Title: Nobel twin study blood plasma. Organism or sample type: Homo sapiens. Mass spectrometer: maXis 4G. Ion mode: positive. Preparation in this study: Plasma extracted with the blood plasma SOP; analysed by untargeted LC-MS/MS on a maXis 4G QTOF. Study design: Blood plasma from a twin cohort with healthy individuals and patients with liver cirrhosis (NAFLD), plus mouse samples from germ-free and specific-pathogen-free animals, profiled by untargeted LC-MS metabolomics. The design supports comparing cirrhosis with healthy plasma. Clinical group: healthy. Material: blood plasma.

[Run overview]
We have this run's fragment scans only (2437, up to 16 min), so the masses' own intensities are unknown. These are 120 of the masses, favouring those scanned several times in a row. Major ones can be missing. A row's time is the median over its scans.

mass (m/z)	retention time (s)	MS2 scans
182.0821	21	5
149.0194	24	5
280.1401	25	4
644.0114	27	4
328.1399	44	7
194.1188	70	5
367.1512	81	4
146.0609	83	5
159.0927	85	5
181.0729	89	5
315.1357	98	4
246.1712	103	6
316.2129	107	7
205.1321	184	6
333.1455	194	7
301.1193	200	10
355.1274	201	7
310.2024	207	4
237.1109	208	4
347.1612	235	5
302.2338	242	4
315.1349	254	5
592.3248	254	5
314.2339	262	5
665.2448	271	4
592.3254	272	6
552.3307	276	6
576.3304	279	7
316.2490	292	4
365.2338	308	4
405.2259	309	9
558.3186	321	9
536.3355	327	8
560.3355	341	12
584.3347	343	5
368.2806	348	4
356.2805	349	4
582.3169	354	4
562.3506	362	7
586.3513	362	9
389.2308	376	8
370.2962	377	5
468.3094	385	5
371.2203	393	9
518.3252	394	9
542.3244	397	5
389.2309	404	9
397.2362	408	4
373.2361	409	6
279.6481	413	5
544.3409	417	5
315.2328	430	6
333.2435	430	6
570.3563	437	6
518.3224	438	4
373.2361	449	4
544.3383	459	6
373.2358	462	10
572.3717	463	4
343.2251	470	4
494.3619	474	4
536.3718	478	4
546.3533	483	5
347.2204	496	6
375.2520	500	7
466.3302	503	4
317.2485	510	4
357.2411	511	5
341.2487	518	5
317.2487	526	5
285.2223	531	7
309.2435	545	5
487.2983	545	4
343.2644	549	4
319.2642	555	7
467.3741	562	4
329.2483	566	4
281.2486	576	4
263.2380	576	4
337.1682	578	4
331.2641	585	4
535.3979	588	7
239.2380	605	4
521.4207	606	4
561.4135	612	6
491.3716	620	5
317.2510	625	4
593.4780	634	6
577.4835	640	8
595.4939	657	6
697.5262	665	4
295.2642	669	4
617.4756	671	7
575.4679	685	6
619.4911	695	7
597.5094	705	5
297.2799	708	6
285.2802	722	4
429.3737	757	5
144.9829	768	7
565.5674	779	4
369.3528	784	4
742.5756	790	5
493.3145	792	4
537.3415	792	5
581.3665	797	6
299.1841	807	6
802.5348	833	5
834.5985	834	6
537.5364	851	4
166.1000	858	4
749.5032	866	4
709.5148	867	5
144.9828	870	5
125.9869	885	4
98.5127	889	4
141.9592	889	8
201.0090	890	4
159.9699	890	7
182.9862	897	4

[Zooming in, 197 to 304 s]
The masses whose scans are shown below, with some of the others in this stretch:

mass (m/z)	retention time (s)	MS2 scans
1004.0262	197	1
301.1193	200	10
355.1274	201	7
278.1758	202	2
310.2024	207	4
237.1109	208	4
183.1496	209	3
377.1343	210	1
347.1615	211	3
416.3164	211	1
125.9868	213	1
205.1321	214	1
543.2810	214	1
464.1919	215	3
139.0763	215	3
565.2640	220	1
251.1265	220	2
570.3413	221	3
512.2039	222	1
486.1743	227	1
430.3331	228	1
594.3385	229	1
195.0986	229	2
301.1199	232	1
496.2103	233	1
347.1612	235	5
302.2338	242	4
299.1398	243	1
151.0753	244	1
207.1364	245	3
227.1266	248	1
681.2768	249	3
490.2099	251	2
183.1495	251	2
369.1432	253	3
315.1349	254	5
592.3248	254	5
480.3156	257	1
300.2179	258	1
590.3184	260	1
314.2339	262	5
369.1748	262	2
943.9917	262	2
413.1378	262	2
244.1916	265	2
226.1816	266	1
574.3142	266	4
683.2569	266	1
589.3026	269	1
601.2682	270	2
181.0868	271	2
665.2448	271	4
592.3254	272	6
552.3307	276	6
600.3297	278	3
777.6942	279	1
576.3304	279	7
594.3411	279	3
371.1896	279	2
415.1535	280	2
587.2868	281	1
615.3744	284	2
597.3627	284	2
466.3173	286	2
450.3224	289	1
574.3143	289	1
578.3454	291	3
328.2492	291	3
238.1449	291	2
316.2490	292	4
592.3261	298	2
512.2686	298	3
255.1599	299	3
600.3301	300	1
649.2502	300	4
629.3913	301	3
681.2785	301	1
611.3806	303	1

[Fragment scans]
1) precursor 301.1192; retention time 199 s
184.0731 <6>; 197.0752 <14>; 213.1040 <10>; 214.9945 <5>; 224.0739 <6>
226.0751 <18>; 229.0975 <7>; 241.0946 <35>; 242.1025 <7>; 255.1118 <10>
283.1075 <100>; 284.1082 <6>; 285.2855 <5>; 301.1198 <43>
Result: C16H17N2O4+; most likely C16H16N2O4 as [M+H]+. No structure assigned.
Peak formulas, by exact mass:
- 213.1040 C13H13N2O+
- 226.0751 C13H10N2O2+•
- 229.0975 C13H13N2O2+
- 283.1075 C16H15N2O3+
- 301.1198 precursor

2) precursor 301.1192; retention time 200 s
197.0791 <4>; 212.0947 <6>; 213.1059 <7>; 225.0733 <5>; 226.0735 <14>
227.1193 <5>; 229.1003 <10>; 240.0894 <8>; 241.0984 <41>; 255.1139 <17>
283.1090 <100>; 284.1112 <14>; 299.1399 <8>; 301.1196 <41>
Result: Ion formula C16H17N2O4+; adduct and structure open.
Peak formulas, by exact mass:
- 226.0735 C13H10N2O2+•
- 227.1193 C14H15N2O+
- 241.0984 C14H13N2O2+
- 255.1139 C15H15N2O2+
- 283.1090 C16H15N2O3+
- 301.1196 precursor

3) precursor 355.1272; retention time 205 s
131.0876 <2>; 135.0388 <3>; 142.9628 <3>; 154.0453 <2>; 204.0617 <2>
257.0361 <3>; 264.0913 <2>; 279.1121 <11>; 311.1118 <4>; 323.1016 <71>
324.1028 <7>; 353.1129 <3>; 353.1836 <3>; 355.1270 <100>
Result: C17H20N2NaO5+; most likely C17H20N2O5 as [M+Na]+. No structure assigned. Another ion of the same compound would help confirm this.
Peak formulas, by exact mass:
- 279.1121 C15H16N2NaO2+
- 323.1016 C16H16N2NaO4+
- 355.1270 precursor

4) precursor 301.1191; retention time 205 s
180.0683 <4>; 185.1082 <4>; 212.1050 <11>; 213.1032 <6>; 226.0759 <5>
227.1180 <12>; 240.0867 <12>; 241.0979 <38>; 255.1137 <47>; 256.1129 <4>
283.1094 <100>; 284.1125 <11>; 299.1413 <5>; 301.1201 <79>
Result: Ion formula C16H17N2O4+; adduct and structure open.
Peak formulas, by exact mass:
- 213.1032 C13H13N2O+
- 227.1180 C14H15N2O+
- 241.0979 C14H13N2O2+
- 255.1137 C15H15N2O2+
- 283.1094 C16H15N2O3+
- 301.1201 precursor

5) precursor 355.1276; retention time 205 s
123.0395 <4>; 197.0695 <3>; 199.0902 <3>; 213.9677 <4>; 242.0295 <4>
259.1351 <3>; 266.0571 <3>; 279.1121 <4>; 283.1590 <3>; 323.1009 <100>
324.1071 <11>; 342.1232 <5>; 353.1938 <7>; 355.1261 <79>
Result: C17H20N2NaO5+; most likely C17H20N2O5 as [M+Na]+. No structure assigned. Another ion of the same compound would help confirm this.
Peak formulas, by exact mass:
- 323.1009 C16H16N2NaO4+
- 355.1261 precursor

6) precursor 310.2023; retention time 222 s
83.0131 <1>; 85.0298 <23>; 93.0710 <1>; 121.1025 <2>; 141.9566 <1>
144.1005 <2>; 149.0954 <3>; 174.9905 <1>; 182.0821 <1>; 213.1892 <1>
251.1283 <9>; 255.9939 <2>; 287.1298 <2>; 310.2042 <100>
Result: Ion formula C17H28NO4+; adduct and structure open. Class: Fatty Acyls.
Peak formulas, by exact mass:
- 83.0131 C4H3O2+
- 85.0298 C4H5O2+
- 93.0710 C7H9+
- 121.1025 C9H13+
- 182.0821 C9H12NO3+
- 251.1283 C14H19O4+
- 310.2042 precursor

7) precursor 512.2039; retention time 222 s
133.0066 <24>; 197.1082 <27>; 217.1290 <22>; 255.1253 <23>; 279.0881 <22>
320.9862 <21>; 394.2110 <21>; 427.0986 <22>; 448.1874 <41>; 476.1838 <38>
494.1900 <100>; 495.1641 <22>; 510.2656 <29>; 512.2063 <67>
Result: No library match. Formula: undetermined. Precursor loses 2 H2O to 476.1838, CH2O2 + H2O to 448.1874.

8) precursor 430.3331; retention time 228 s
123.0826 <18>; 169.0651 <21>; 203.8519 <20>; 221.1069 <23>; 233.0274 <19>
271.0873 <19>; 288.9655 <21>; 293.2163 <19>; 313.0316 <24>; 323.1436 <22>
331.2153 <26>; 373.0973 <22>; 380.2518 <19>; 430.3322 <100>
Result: Ion formula probably C27H44NO3+. Some main peaks are unassigned, so the spectrum may be mixed.

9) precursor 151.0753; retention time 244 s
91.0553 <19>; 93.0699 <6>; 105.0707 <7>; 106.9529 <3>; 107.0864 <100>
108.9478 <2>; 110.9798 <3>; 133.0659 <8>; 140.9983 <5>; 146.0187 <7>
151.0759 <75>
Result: Ion formula C9H11O2+; adduct and structure open.
Peak formulas, by exact mass:
- 91.0553 C7H7+
- 93.0699 C7H9+
- 105.0707 C8H9+
- 107.0864 C8H11+
- 133.0659 C9H9O+
- 151.0759 precursor

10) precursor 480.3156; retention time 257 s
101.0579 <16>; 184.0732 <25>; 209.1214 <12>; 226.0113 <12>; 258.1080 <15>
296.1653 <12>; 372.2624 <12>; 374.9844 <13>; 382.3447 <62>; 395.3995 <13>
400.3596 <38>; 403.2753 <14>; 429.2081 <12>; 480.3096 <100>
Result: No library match. Formula: undetermined. Precursor loses SO3 to 400.3596.

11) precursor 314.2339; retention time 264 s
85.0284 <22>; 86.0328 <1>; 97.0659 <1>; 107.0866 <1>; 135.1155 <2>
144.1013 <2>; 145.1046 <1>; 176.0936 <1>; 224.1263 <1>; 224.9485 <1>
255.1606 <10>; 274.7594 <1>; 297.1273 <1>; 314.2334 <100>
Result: Level 3: CAR 10:1 | C17H31NO4 | [M+H]+. The chain is known only by its carbons and double bonds.
Peak formulas, by exact mass:
- 85.0284 C4H5O2+
- 97.0659 C6H9O+
- 255.1606 C14H23O4+
- 314.2334 precursor

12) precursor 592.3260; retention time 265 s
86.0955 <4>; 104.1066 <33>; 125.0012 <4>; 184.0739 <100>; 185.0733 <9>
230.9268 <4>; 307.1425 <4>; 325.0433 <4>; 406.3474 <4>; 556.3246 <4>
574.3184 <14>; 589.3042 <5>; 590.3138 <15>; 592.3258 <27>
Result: C28H51NO10P+; most likely C28H50NO10P as [M+H]+. No structure assigned. Class: Fatty Acyls.
Peak formulas, by exact mass:
- 104.1066 C5H14NO+
- 125.0012 C2H6O4P+
- 184.0739 C5H15NO4P+
- 574.3184 C28H49NO9P+
- 592.3258 precursor
Ranked candidates for C28H50NO10P [M+H]+:
- 2-(prostaglandin E2)-glycero-3-phosphocholine, CCCCCC(O)C=CC1C(O)CC(=O)C1CC=CCCCC(=O)OC(CO)COP(=O)([O-])OCC[N+](C)(C)C, p=0.25
- 2-(prostaglandin H2)-glycero-3-phosphocholine, CCCCCC(O)C=CC1C2CC(OO2)C1CC=CCCCC(=O)OC(CO)COP(=O)([O-])OCC[N+](C)(C)C, p=0.20
- not listed, p=0.55

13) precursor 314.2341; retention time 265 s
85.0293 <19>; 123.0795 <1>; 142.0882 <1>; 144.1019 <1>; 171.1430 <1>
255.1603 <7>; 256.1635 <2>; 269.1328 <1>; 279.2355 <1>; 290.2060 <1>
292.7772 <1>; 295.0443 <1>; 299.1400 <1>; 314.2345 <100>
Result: Fragments are those of a acylcarnitine. Mass fits CAR 10:1, C17H31NO4, as [M+H]+.
Peak formulas, by exact mass:
- 85.0293 C4H5O2+
- 144.1019 C7H14NO2+
- 255.1603 C14H23O4+
- 314.2345 precursor

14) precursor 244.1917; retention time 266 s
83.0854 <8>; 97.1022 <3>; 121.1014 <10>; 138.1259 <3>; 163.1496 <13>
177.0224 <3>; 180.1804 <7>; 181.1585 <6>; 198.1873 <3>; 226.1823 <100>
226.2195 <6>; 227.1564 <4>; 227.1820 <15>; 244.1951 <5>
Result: C13H26NO3+; most likely C13H25NO3 as [M+H]+. No structure assigned.
Peak formulas, by exact mass:
- 83.0854 C6H11+
- 121.1014 C9H13+
- 163.1496 C12H19+
- 181.1585 C12H21O+
- 226.1823 C13H24NO2+

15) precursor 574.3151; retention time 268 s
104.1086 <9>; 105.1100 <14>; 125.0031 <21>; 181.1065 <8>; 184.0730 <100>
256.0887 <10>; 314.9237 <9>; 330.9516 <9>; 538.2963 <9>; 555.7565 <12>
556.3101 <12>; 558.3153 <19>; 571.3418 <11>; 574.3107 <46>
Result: Ion formula C28H49NO9P+; adduct and structure open.
Peak formulas, by exact mass:
- 538.2963 C28H45NO7P+
- 574.3107 precursor
Ranked candidates for C28H50NO10P [M+H-H2O]+:
- 2-(prostaglandin H2)-glycero-3-phosphocholine, CCCCCC(O)C=CC1C2CC(OO2)C1CC=CCCCC(=O)OC(CO)COP(=O)([O-])OCC[N+](C)(C)C, p=0.15
- 2-(prostaglandin E2)-glycero-3-phosphocholine, CCCCCC(O)C=CC1C(O)CC(=O)C1CC=CCCCC(=O)OC(CO)COP(=O)([O-])OCC[N+](C)(C)C, p=0.15
- not listed, p=0.70

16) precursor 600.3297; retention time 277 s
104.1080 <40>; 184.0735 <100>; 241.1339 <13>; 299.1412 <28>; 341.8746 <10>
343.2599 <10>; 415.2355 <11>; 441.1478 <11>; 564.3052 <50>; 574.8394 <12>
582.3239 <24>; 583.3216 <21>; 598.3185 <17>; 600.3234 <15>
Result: Ion formula C30H51NO9P+; adduct and structure open. Class: Glycerophospholipids.
Peak formulas, by exact mass:
- 104.1080 C5H14NO+
- 184.0735 C5H15NO4P+
- 299.1412 C15H24O4P+
- 582.3239 C30H49NO8P+

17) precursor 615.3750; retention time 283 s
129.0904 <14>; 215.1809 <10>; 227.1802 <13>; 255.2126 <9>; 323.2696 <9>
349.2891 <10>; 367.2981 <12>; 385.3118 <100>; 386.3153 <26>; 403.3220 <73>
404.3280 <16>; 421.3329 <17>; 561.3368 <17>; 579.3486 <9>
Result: C32H55O11+; most likely C32H54O11 as [M+H]+. No structure assigned. Class: Steroids and steroid derivatives.
Peak formulas, by exact mass:
- 215.1809 C16H23+
- 227.1802 C17H23+
- 255.2126 C19H27+
- 385.3118 C26H41O2+
- 403.3220 C26H43O3+
- 421.3329 C26H45O4+

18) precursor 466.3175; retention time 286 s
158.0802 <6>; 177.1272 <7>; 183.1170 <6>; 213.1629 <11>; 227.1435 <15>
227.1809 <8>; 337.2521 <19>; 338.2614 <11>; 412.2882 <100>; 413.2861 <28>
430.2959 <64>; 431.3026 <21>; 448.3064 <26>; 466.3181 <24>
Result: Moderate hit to glycocholic acid, CC(CCC(=O)NCC(=O)O)C1CCC2C3C(O)CC4CC(O)CCC4(C)C3CC(O)C12C; C26H43NO6 as [M+H]+. The formula is firmer than the structure. Compound class: Lipids and lipid-like molecules / Steroids and steroid derivatives.
Peak formulas, by exact mass:
- 183.1170 C14H15+
- 227.1435 C16H19O+
- 227.1809 C17H23+
- 338.2614 C24H34O+•
- 412.2882 C26H38NO3+
- 430.2959 C26H40NO4+
- 431.3026 C26H41NO4+•
- 448.3064 C26H42NO5+
- 466.3181 precursor

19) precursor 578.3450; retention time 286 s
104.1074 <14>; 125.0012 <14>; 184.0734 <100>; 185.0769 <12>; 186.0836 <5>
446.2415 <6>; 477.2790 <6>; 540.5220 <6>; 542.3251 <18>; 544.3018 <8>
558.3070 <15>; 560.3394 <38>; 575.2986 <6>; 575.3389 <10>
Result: Ion formula C28H53NO9P+; adduct and structure open. Class: Glycerophospholipids.
Peak formulas, by exact mass:
- 104.1074 C5H14NO+
- 125.0012 C2H6O4P+
- 184.0734 C5H15NO4P+
- 477.2790 C27H42O5P+
- 542.3251 C28H49NO7P+
- 560.3394 C28H51NO8P+

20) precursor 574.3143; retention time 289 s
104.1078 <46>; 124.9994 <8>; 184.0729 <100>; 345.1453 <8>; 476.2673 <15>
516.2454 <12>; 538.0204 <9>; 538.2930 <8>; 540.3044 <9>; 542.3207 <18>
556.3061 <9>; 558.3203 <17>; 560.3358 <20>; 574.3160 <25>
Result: Ion formula C26H50NNaO9P+; adduct and structure open. Another ion of the same compound would help confirm this.
Peak formulas, by exact mass:
- 104.1078 C5H14NO+
- 345.1453 C14H27NaO6P+
- 556.3061 C26H48NNaO8P+
- 574.3160 precursor

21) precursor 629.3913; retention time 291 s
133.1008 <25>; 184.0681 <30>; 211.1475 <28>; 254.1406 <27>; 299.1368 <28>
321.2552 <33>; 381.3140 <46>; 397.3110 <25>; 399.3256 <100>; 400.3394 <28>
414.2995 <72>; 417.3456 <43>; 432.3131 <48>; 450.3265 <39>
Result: Ion formula probably C33H57O11+. This scan alone may not settle the call.

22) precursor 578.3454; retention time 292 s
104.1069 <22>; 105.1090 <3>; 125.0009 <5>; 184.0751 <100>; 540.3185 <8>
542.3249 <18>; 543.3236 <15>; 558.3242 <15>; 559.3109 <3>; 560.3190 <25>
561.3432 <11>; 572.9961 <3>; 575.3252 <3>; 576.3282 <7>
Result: Probably PC 20:2;O, C28H52NO9P, as [M+H]+.
Peak formulas, by exact mass:
- 104.1069 C5H14NO+
- 125.0009 C2H6O4P+
- 184.0751 C5H15NO4P+
- 542.3249 C28H49NO7P+
- 561.3432 C28H52NO8P+•

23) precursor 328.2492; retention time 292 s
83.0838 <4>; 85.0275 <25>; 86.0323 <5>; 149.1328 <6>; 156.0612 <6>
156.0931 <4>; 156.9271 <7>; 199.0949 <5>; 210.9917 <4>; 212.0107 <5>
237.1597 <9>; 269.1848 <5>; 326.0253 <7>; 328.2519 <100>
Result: Ion formula C18H34NO4+; adduct and structure open. This scan alone may not settle the call.

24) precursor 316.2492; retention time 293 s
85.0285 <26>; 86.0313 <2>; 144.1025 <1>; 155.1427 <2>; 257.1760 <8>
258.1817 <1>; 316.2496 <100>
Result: Lipid: CAR 10:0 (C17H33NO4, [M+H]+).
Peak formulas, by exact mass:
- 85.0285 C4H5O2+
- 144.1025 C7H14NO2+
- 257.1760 C14H25O4+
- 316.2496 precursor

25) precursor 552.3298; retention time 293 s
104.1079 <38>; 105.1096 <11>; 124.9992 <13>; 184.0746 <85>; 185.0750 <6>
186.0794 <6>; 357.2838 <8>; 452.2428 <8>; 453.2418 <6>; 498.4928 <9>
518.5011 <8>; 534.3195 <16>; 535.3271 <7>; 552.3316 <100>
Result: Ion formula C26H51NO9P+; adduct and structure open.
Peak formulas, by exact mass:
- 104.1079 C5H14NO+
- 184.0746 C5H15NO4P+
- 452.2428 C20H39NO8P+
- 453.2418 C24H38O6P+
- 534.3195 C26H49NO8P+
- 552.3316 precursor

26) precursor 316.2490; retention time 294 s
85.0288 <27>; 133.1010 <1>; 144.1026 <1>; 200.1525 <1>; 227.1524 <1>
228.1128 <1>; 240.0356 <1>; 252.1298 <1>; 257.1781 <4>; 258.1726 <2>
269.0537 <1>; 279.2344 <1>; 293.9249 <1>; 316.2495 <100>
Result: [M+H]+ of CAR 10:0, C17H33NO4 (rule-based lipid annotation).
Peak formulas, by exact mass:
- 85.0288 C4H5O2+
- 258.1726 C13H24NO4+
- 316.2495 precursor

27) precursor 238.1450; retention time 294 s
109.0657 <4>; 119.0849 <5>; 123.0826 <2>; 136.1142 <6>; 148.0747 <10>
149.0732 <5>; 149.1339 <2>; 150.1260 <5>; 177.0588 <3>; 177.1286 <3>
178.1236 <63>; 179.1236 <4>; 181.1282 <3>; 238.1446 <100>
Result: C13H20NO3+; most likely C13H19NO3 as [M+H]+. No structure assigned. This scan alone may not settle the call.
Peak formulas, by exact mass:
- 109.0657 C7H9O+
- 177.1286 C12H17O+
- 178.1236 C11H16NO+
- 238.1446 precursor

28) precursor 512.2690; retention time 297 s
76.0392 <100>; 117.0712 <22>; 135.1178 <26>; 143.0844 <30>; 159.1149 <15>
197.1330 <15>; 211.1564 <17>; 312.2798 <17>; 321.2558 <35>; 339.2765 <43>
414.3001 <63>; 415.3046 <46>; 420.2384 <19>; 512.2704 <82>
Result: Ion formula probably C26H42NO7S+.

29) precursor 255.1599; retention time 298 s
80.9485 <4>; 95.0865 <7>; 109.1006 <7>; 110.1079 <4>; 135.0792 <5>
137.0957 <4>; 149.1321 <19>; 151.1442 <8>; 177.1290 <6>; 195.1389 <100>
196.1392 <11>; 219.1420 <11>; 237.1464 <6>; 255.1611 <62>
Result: C14H23O4+; most likely C14H22O4 as [M+H]+. No structure assigned.
Peak formulas, by exact mass:
- 95.0865 C7H11+
- 177.1290 C12H17O+
- 195.1389 C12H19O2+
- 255.1611 precursor

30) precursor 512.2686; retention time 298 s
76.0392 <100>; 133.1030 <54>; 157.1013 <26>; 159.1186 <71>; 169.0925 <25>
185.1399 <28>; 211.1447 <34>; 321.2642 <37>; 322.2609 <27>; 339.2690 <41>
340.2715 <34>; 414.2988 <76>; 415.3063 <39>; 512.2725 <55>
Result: Ion formula probably C26H42NO7S+.

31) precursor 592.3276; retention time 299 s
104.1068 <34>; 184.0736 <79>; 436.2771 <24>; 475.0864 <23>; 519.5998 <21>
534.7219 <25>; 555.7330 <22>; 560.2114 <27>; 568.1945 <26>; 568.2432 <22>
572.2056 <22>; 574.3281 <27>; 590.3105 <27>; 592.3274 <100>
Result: Ion formula probably C28H51NO10P+.

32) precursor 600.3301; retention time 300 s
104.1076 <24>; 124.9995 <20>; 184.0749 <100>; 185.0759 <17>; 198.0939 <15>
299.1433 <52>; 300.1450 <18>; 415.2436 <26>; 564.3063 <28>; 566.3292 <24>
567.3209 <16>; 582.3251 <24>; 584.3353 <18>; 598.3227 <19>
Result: A weak lead: PC 22:5;O, C30H50NO9P, [M+H]+.
Peak formulas, by exact mass:
- 104.1076 C5H14NO+
- 124.9995 C2H6O4P+
- 184.0749 C5H15NO4P+
- 582.3251 C30H49NO8P+

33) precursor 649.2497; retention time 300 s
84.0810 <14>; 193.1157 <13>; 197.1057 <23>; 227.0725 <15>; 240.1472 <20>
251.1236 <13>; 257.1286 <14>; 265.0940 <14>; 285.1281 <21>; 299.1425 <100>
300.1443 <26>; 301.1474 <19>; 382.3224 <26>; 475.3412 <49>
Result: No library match. Formula: undetermined. Fragments with one fitting formula: 84.0810 C5H10N+.

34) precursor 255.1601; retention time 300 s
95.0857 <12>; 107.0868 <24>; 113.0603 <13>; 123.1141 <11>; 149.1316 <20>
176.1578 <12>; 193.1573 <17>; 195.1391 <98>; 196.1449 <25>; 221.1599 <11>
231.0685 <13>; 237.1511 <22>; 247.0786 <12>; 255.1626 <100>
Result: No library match. Ranked ion formulas (unconfirmed): C14H23O4+, score 0.81. If right, neutral C14H22O4, [M+H]+. If C14H23O4+: peaks explained: 195.1391 C12H19O2+, 113.0603 C6H9O2+, 107.0868 C8H11+, 95.0857 C7H11+. Precursor loses H2O to 237.1511, C2H4O2 to 195.1391.

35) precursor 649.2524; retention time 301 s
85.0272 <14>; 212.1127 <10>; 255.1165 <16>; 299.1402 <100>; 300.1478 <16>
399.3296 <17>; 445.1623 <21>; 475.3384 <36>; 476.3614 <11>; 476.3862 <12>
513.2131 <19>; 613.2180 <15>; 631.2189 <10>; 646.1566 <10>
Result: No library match. Formula: undetermined.

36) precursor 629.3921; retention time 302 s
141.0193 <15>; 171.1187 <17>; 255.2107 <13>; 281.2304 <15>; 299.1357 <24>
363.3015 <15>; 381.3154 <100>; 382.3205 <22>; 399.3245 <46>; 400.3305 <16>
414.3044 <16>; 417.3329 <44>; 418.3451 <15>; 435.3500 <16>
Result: Ion formula probably C33H57O11+. This scan alone may not settle the call.

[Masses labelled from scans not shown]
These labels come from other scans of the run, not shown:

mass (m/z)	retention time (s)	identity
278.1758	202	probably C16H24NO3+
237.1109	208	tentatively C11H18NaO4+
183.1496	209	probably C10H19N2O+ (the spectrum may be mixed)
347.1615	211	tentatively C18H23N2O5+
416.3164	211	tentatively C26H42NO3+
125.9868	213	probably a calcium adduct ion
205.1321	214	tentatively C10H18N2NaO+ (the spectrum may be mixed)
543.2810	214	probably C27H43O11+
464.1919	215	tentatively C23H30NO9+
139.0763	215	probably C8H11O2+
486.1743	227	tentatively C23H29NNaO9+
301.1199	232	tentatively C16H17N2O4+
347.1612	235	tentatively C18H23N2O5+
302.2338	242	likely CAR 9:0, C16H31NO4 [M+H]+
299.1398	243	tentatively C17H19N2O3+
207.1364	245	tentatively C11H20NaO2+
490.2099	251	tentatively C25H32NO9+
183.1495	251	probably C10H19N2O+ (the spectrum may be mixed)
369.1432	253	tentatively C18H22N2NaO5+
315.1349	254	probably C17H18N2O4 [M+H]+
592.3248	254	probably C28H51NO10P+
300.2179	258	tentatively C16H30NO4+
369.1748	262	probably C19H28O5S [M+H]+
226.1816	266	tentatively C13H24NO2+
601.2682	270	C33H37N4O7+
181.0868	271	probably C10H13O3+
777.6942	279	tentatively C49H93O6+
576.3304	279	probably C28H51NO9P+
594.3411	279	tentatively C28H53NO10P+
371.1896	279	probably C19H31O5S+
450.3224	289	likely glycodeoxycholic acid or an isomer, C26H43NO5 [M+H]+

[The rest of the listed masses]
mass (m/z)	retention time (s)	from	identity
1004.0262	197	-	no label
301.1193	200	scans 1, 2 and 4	probably C16H16N2O4 [M+H]+
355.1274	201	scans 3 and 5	probably C17H20N2O5 [M+Na]+
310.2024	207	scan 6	C17H28NO4+
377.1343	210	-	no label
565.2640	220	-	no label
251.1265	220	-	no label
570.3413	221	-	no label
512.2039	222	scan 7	no label
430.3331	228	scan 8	tentatively C27H44NO3+ (the spectrum may be mixed)
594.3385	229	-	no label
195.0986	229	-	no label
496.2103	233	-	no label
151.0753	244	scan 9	C9H11O2+
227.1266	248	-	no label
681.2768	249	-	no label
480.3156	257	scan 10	no label
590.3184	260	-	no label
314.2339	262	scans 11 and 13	CAR 10:1, C17H31NO4 [M+H]+
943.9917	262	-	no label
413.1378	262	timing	probably [M+2Na-H]+ of the molecule that gives 369.1748 (C19H28O5S)
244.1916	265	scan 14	probably C13H25NO3 [M+H]+
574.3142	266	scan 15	C28H49NO9P+
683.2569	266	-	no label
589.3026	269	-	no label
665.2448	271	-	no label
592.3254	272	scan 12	probably C28H50NO10P [M+H]+
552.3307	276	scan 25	C26H51NO9P+
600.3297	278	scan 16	C30H51NO9P+
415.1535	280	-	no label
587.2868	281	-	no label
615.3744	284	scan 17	probably C32H54O11 [M+H]+
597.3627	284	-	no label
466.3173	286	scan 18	tentatively glycocholic acid or an isomer, C26H43NO6 [M+H]+
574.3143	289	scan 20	probably C26H50NNaO9P+
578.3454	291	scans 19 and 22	likely PC 20:2;O, C28H52NO9P [M+H]+
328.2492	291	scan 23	probably C18H34NO4+
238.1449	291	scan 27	probably C13H19NO3 [M+H]+
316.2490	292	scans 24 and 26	CAR 10:0, C17H33NO4 [M+H]+
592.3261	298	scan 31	tentatively C28H51NO10P+
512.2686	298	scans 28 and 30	tentatively C26H42NO7S+
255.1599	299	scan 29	probably C14H22O4 [M+H]+
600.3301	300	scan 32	tentatively PC 22:5;O, C30H50NO9P [M+H]+
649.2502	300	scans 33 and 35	no label
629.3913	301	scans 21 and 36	tentatively C33H57O11+
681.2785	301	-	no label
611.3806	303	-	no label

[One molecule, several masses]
- At 262 s, 2 masses probably come from one molecule, C19H28O5S: 369.1748 [M+H]+ and 413.1378 [M+2Na-H]+.